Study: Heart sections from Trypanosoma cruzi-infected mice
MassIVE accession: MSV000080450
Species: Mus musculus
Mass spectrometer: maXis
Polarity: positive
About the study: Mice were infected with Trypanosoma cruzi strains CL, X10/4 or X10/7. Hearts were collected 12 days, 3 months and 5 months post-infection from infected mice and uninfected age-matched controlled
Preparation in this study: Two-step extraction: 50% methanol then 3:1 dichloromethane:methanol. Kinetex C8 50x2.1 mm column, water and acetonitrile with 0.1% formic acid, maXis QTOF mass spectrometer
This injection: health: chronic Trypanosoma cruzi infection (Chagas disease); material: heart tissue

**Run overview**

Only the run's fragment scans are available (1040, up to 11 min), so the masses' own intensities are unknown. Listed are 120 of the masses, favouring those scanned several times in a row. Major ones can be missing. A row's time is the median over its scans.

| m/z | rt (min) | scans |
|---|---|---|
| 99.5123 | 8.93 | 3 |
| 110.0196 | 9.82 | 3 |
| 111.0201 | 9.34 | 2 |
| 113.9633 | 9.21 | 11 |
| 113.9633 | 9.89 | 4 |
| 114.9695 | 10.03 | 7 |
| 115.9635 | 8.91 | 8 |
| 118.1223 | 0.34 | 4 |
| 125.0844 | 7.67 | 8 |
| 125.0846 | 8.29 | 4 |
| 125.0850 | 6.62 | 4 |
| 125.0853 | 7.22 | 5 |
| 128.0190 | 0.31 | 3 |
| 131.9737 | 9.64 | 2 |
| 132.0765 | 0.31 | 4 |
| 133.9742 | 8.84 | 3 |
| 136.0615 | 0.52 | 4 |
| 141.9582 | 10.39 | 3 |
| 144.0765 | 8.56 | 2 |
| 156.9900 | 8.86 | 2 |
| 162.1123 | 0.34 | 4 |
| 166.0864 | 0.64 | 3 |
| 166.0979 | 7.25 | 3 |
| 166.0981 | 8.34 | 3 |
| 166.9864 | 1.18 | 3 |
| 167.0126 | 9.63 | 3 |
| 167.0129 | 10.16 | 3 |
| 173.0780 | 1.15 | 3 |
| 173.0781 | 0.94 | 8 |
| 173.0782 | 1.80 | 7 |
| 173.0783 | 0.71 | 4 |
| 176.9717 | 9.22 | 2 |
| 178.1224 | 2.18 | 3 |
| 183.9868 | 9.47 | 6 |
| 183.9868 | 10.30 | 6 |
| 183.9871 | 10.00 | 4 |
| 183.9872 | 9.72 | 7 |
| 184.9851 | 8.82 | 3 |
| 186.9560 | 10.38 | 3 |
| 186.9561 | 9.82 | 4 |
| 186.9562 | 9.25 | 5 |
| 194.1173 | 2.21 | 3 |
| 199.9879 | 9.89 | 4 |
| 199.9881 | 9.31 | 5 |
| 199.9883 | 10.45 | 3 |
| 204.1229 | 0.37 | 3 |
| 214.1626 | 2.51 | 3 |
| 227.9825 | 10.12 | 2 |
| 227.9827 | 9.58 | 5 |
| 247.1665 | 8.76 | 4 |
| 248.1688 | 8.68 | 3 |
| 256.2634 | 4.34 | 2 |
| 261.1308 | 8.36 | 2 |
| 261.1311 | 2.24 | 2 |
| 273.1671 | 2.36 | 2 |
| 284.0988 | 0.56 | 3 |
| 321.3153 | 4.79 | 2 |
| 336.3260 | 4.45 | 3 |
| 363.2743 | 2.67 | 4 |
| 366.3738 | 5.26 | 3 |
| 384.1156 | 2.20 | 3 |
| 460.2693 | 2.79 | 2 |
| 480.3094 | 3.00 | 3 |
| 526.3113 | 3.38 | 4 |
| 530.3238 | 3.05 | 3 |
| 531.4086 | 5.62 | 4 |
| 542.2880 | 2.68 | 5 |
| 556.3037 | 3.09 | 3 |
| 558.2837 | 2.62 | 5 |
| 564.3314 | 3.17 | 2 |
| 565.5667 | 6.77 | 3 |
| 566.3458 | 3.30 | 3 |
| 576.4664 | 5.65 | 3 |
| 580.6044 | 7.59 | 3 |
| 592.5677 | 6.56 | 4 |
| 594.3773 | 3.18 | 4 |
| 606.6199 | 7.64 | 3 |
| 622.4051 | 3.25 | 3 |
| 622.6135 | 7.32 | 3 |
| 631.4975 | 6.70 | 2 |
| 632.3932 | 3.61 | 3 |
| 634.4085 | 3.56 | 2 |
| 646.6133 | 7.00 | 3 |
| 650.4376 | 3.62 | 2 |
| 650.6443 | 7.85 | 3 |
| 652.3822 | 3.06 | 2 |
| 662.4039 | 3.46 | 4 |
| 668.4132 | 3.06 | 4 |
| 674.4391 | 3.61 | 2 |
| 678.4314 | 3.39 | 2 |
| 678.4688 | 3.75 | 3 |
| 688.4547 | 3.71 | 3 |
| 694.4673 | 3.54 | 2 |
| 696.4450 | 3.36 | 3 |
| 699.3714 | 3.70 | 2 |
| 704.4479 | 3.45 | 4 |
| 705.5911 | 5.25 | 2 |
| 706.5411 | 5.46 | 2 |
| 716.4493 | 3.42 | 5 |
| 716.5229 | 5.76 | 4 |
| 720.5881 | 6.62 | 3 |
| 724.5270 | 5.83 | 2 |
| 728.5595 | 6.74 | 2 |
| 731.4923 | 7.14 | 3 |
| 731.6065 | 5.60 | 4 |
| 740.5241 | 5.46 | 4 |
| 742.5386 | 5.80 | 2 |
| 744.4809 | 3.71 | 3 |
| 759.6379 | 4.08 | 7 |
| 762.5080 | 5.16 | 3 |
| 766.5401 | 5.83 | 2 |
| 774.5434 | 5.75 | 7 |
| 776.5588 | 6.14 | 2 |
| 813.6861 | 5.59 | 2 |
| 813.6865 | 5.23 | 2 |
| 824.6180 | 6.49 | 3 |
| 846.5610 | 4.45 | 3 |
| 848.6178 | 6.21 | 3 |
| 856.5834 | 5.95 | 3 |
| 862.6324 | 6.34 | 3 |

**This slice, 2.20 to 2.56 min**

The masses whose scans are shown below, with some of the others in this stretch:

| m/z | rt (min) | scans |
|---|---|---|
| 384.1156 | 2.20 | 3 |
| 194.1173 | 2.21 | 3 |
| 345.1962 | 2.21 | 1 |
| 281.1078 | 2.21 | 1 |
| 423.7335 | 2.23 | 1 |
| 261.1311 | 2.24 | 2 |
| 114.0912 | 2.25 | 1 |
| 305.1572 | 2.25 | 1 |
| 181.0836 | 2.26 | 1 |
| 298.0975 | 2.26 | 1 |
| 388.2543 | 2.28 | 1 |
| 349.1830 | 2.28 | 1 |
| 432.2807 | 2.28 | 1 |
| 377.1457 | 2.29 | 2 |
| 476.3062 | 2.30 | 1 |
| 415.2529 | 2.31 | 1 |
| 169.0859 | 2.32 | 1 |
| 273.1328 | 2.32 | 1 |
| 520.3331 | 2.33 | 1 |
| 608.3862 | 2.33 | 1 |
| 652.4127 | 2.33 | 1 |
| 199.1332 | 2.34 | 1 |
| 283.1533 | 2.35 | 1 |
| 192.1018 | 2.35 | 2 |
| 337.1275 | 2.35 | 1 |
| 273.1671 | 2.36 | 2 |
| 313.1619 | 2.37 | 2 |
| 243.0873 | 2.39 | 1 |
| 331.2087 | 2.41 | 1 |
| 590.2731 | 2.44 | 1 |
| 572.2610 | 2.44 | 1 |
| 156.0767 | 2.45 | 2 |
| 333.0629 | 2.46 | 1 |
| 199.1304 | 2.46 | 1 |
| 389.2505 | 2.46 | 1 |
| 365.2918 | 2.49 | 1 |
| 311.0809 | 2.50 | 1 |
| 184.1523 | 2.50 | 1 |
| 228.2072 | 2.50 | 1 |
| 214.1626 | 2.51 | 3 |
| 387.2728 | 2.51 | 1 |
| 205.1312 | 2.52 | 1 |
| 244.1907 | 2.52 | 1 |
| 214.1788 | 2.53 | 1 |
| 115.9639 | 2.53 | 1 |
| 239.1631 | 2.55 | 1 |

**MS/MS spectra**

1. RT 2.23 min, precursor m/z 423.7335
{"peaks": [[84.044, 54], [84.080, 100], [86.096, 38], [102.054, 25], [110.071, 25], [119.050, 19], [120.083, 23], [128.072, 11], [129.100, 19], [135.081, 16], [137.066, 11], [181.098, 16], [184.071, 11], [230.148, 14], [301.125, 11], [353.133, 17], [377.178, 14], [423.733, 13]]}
Small ions: 102.054 C4H8NO2+, 86.096 C5H12N+, 84.080 C5H10N+, 84.044 C4H6NO+. No formula scored well. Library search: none.

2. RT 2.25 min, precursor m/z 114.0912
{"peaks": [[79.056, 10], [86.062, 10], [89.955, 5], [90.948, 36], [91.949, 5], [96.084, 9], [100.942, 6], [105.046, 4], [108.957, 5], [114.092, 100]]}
The ion is C6H12NO+. A better scan would help confirm this.

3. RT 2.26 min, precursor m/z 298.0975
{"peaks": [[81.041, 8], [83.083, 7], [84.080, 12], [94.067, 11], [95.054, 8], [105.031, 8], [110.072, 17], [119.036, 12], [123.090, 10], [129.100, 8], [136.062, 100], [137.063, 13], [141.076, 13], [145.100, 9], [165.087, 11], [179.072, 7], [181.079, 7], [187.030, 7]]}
Ion C11H16N5O3S+, likely [M+H]+ of C11H15N5O3S; structure open. A better scan would help confirm this. (p = 0.73).
Assigned peaks: 84.080 = C5H10N+; 119.036 = C7H5NO+•; 123.090 = C7H11N2+; 136.062 = C7H8N2O+•; 141.076 = C5H9N4O+; 181.079 = C9H13N2S+

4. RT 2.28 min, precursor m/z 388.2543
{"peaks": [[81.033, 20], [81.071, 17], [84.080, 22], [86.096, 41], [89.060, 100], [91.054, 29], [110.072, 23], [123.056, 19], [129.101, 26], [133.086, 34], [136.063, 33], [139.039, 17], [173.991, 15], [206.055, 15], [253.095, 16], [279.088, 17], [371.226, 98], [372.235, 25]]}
Neutral losses: NH3 to 371.226. Small ions: 139.039 C7H7O3+, 91.054 C7H7+, 89.060 C4H9O2+, 86.096 C5H12N+, 84.080 C5H10N+, 81.071 C6H9+. No formula scored well. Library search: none.

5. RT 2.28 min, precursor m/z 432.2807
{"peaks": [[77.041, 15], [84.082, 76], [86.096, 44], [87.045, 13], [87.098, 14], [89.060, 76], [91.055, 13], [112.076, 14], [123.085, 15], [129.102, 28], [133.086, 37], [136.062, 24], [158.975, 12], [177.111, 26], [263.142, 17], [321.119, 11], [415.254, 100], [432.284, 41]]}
Ion formula probably C18H42NO10+. This spectrum alone may not be enough to confirm it.

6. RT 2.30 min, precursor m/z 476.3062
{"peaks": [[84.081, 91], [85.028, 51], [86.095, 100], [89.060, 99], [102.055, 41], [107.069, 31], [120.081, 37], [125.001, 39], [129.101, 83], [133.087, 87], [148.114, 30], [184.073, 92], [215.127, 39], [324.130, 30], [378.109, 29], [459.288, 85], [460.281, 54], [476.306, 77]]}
Small ions: 120.081 C8H10N+, 102.055 C4H8NO2+, 89.060 C4H9O2+, 86.095 C5H12N+, 85.028 C4H5O2+, 84.081 C5H10N+. No formula scored well. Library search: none.

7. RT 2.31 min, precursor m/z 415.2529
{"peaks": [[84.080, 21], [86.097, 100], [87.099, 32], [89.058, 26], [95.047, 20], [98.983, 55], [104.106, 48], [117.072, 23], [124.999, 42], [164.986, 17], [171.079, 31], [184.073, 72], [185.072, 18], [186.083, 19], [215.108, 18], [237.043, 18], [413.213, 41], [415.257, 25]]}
Small ions: 104.106 C5H14NO+, 86.097 C5H12N+, 84.080 C5H10N+. No formula scored well. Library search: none.

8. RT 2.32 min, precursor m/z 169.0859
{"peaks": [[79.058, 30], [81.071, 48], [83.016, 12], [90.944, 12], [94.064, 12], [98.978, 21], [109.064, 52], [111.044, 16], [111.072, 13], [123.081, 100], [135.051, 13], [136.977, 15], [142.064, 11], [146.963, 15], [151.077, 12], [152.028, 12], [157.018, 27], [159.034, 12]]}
Ion C9H13O3+, likely [M+H]+ of C9H12O3; structure open.

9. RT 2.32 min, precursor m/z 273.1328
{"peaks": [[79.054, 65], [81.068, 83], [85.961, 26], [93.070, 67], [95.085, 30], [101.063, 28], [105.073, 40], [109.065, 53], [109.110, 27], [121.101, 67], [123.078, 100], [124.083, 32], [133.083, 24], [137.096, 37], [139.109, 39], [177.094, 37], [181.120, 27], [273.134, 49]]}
Neutral losses: C6H12O6 to 93.070. Small ions: 137.096 C9H13O+, 121.101 C9H13+, 95.085 C7H11+, 93.070 C7H9+, 79.054 C6H7+. No formula scored well. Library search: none.

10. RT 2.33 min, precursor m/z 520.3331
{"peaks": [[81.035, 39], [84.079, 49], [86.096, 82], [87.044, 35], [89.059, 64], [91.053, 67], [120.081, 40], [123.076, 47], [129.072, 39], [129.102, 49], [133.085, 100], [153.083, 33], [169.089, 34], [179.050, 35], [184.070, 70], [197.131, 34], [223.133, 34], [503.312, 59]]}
Small ions: 120.081 C8H10N+, 91.053 C7H7+, 89.059 C4H9O2+, 87.044 C4H7O2+, 86.096 C5H12N+. No formula scored well. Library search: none.

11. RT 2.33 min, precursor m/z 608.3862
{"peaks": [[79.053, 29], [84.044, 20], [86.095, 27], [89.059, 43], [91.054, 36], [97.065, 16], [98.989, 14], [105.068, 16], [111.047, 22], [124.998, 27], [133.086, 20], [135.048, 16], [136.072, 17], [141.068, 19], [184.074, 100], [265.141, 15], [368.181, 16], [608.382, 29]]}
Small ions: 133.086 C6H13O3+, 97.065 C6H9O+, 91.054 C7H7+, 89.059 C4H9O2+, 86.095 C5H12N+, 84.044 C4H6NO+, 79.053 C6H7+. No formula scored well. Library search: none.

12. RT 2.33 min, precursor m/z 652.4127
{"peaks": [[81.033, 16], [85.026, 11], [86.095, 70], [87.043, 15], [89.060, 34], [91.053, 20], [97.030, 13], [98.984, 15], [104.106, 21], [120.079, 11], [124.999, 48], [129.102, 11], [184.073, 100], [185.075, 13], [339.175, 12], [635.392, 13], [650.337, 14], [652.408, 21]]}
Small ions: 104.106 C5H14NO+, 89.060 C4H9O2+, 87.043 C4H7O2+, 86.095 C5H12N+. No formula scored well. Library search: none.

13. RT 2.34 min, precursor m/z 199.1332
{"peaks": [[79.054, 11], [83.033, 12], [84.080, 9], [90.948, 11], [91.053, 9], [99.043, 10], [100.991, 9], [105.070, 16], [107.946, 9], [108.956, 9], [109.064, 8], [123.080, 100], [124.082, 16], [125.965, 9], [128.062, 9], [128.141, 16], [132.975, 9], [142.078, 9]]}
Ion formula probably C11H19O3+. (p = 0.81).
Structure candidates for C11H18O3 [M+H]+, most likely first: C=CC1(C)CC(O)C2OC(C)(C)OC21 0.15; CC1(C)OC2CC3CC(O)CC3C2O1 0.09; bis[1-(2-hydroxyethyl)cyclopropyl]methanone, O=C(C1(CCO)CC1)C1(CCO)CC1 0.05; something else 0.71
Assigned peaks: 79.054 = C6H7+; 91.053 = C7H7+; 99.043 = C5H7O2+; 105.070 = C8H9+; 109.064 = C7H9O+ (C4H10O2 lost); 123.080 = C8H11O+ (C3H8O2 lost)

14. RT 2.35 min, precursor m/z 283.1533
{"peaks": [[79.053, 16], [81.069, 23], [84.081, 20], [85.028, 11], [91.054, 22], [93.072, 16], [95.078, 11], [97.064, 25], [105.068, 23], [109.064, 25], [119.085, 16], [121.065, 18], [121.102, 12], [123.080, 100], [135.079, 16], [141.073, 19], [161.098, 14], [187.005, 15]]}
Small ions: 121.102 C9H13+, 121.065 C8H9O+, 119.085 C9H11+, 91.054 C7H7+, 85.028 C4H5O2+, 84.081 C5H10N+, 81.069 C6H9+, 79.053 C6H7+. No formula scored well. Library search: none.

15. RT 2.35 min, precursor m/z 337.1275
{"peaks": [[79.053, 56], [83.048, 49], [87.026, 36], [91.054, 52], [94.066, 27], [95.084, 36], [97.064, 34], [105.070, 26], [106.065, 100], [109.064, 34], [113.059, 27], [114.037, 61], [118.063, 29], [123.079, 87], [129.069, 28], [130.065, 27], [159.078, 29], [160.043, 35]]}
Small ions: 130.065 C9H8N+, 129.069 C10H9+, 106.065 C7H8N+, 105.070 C8H9+, 94.066 C6H8N+, 91.054 C7H7+, 79.053 C6H7+. No formula scored well. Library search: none.

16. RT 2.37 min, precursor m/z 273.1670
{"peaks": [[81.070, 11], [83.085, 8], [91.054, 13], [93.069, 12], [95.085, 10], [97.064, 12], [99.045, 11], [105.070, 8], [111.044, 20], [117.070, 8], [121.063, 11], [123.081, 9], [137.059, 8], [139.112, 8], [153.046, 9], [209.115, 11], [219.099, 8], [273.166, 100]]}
Small ions: 117.070 C9H9+, 105.070 C8H9+, 95.085 C7H11+, 91.054 C7H7+, 83.085 C6H11+, 81.070 C6H9+. No formula scored well. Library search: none.

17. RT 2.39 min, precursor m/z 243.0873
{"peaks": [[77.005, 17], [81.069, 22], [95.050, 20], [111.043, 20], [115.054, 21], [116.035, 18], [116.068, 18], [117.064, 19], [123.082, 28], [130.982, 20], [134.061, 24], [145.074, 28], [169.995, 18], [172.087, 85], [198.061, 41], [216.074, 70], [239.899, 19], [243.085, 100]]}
[M+H]+ of C12H10N4O2; best candidate, uncertain: lumichrome, Cc1cc2nc3[nH]c(=O)[nH]c(=O)c3nc2cc1C.

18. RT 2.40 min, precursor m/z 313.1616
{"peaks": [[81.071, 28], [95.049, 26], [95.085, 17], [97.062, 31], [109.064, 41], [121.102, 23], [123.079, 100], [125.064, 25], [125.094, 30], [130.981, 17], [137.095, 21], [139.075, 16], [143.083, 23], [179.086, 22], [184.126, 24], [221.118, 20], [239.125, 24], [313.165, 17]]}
Ion formula probably C14H26NaO6+. This spectrum alone may not be enough to confirm it. (p = 0.64).
Assigned peaks: 95.049 = C6H7O+; 95.085 = C7H11+; 97.062 = C4H10NaO+; 109.064 = C7H9O+; 123.079 = C8H11O+; 125.094 = C6H14NaO+; 137.095 = C9H13O+; 139.075 = C8H11O2+; 239.125 = C11H20NaO4+ (C3H6O2 lost)

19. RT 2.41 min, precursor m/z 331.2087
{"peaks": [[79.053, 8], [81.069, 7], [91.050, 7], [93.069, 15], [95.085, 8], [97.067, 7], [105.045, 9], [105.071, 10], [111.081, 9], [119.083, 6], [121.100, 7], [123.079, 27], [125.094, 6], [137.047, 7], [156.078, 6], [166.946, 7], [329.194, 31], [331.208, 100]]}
Small ions: 95.085 C7H11+, 93.069 C7H9+, 81.069 C6H9+. No formula scored well. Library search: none.

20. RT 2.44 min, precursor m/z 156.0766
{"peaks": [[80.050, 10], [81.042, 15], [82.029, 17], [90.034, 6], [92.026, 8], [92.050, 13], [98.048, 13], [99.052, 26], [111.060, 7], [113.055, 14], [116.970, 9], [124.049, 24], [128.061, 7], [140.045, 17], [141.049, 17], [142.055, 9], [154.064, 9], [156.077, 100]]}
Ion C6H10N3O2+, likely [M+H]+ of C6H9N3O2; structure open.

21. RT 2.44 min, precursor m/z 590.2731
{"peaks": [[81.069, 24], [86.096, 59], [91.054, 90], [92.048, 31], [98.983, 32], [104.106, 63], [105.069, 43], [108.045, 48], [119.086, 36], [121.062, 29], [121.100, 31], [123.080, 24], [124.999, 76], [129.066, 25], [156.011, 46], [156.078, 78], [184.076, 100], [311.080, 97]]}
Small ions: 119.086 C9H11+, 108.045 C6H6NO+, 105.069 C8H9+, 104.106 C5H14NO+, 91.054 C7H7+, 86.096 C5H12N+. No formula scored well. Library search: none.

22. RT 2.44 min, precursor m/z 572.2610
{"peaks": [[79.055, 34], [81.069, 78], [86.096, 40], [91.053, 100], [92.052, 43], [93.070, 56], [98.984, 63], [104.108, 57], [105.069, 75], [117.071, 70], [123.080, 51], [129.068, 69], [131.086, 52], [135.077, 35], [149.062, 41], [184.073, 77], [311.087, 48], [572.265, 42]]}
Small ions: 105.069 C8H9+, 93.070 C7H9+, 91.053 C7H7+, 86.096 C5H12N+, 81.069 C6H9+, 79.055 C6H7+. No formula scored well. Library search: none.

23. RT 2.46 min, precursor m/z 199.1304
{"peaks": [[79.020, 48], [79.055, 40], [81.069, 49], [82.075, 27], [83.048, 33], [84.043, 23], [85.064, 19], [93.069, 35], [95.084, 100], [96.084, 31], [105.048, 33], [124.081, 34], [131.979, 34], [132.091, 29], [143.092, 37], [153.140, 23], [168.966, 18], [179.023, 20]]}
No formula scored well. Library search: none.

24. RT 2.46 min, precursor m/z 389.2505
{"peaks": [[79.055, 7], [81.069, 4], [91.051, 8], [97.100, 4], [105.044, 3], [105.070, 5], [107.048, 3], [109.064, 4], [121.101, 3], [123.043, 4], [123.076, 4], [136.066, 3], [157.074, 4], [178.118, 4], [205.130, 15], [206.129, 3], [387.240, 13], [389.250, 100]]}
Small ions: 121.101 C9H13+, 105.070 C8H9+, 105.044 C6H5N2+, 97.100 C7H13+, 79.055 C6H7+. No formula scored well. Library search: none.

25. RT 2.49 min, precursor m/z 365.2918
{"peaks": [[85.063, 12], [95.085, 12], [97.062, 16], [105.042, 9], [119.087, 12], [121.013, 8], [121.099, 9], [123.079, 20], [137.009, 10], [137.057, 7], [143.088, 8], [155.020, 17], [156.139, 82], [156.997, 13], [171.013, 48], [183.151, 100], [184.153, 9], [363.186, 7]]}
The ion is C20H37N4O2+. A better scan would help confirm this.

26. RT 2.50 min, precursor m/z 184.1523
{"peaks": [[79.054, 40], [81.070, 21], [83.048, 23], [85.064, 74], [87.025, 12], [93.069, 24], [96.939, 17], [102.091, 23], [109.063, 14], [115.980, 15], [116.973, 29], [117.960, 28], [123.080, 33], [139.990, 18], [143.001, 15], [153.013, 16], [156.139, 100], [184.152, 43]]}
No formula scored well. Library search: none.

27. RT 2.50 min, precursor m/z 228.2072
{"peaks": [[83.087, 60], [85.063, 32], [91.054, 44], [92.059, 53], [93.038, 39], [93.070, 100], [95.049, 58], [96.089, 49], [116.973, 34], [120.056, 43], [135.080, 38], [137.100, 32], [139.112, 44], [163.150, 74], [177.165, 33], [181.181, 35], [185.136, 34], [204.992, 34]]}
Small ions: 139.112 C9H15O+. No formula scored well. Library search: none.

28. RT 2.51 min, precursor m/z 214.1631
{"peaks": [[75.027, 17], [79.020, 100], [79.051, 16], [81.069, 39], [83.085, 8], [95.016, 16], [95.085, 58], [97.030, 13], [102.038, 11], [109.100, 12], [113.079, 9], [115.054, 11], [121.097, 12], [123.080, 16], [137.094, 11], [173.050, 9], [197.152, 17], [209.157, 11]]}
Small ions: 95.085 C7H11+, 83.085 C6H11+, 81.069 C6H9+. No formula scored well. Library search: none.

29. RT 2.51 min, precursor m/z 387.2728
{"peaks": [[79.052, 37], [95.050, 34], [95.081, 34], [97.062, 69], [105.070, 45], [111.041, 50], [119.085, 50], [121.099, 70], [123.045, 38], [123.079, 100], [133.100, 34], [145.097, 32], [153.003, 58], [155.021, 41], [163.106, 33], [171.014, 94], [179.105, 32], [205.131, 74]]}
The ion is C20H36N4NaO2+. A better scan would help confirm this. (p = 0.94).
Assigned peaks: 95.050 = C6H7O+; 97.062 = C4H10NaO+; 105.070 = C8H9+; 111.041 = C4H8NaO2+; 119.085 = C9H11+; 123.079 = C8H11O+; 133.100 = C10H13+; 205.131 = C10H18N2NaO+

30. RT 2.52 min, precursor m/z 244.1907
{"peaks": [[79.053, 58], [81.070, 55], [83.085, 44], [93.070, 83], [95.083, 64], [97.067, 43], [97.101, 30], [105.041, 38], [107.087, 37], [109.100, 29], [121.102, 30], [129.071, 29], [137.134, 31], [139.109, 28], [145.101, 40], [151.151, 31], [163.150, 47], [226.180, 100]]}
The ion is C13H26NO3+.

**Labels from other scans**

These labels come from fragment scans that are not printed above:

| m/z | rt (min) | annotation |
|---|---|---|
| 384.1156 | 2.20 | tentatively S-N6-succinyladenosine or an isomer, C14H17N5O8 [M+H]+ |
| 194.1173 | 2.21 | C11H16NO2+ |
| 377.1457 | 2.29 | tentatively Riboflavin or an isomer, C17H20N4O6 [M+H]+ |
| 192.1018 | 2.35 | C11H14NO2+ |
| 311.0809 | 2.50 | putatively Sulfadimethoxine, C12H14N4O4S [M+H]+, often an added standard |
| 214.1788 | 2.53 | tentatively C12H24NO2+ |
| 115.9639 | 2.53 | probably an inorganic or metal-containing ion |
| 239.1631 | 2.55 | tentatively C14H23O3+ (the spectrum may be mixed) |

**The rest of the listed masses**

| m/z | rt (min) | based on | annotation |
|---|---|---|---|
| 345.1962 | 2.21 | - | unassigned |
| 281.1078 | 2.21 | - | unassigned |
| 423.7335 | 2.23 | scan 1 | unassigned |
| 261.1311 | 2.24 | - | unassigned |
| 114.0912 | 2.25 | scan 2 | probably C6H12NO+ |
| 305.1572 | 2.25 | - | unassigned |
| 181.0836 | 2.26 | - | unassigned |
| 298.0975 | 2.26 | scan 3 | probably C11H15N5O3S [M+H]+ |
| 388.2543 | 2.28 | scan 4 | unassigned |
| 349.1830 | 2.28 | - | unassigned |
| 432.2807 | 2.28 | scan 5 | tentatively C18H42NO10+ |
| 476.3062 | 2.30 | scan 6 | unassigned |
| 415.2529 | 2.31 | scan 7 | unassigned |
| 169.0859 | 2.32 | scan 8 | probably C9H12O3 [M+H]+ |
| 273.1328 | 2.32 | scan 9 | unassigned |
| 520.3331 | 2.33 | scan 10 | unassigned |
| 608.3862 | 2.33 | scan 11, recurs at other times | unassigned (perhaps background, or a peak's tail) |
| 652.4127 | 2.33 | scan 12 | unassigned |
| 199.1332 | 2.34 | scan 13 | tentatively C11H19O3+ |
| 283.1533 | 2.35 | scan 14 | unassigned |
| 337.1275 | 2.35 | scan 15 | unassigned |
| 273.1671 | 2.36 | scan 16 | unassigned |
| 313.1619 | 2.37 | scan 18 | tentatively C14H26NaO6+ |
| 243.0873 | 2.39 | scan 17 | tentatively lumichrome, C12H10N4O2 [M+H]+ |
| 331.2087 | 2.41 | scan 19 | unassigned |
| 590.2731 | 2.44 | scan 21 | unassigned |
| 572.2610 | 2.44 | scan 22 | unassigned |
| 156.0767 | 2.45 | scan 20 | probably C6H9N3O2 [M+H]+ |
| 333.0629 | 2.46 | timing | probably [M+Na]+ of the molecule that gives 311.0809 (putatively Sulfadimethoxine), often an added standard |
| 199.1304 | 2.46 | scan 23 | unassigned |
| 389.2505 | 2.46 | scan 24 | unassigned |
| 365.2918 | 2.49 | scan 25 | probably C20H37N4O2+ |
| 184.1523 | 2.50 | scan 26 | unassigned |
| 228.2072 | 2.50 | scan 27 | unassigned |
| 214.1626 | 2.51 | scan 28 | unassigned |
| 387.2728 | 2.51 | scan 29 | probably C20H36N4NaO2+ |
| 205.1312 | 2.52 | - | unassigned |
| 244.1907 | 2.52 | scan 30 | probably C13H26NO3+ |

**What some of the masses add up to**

- At 2.50 min, 2 masses probably come from one molecule, putatively Sulfadimethoxine (C12H14N4O4S), often an added standard: 311.0809 [M+H]+ and 333.0629 [M+Na]+.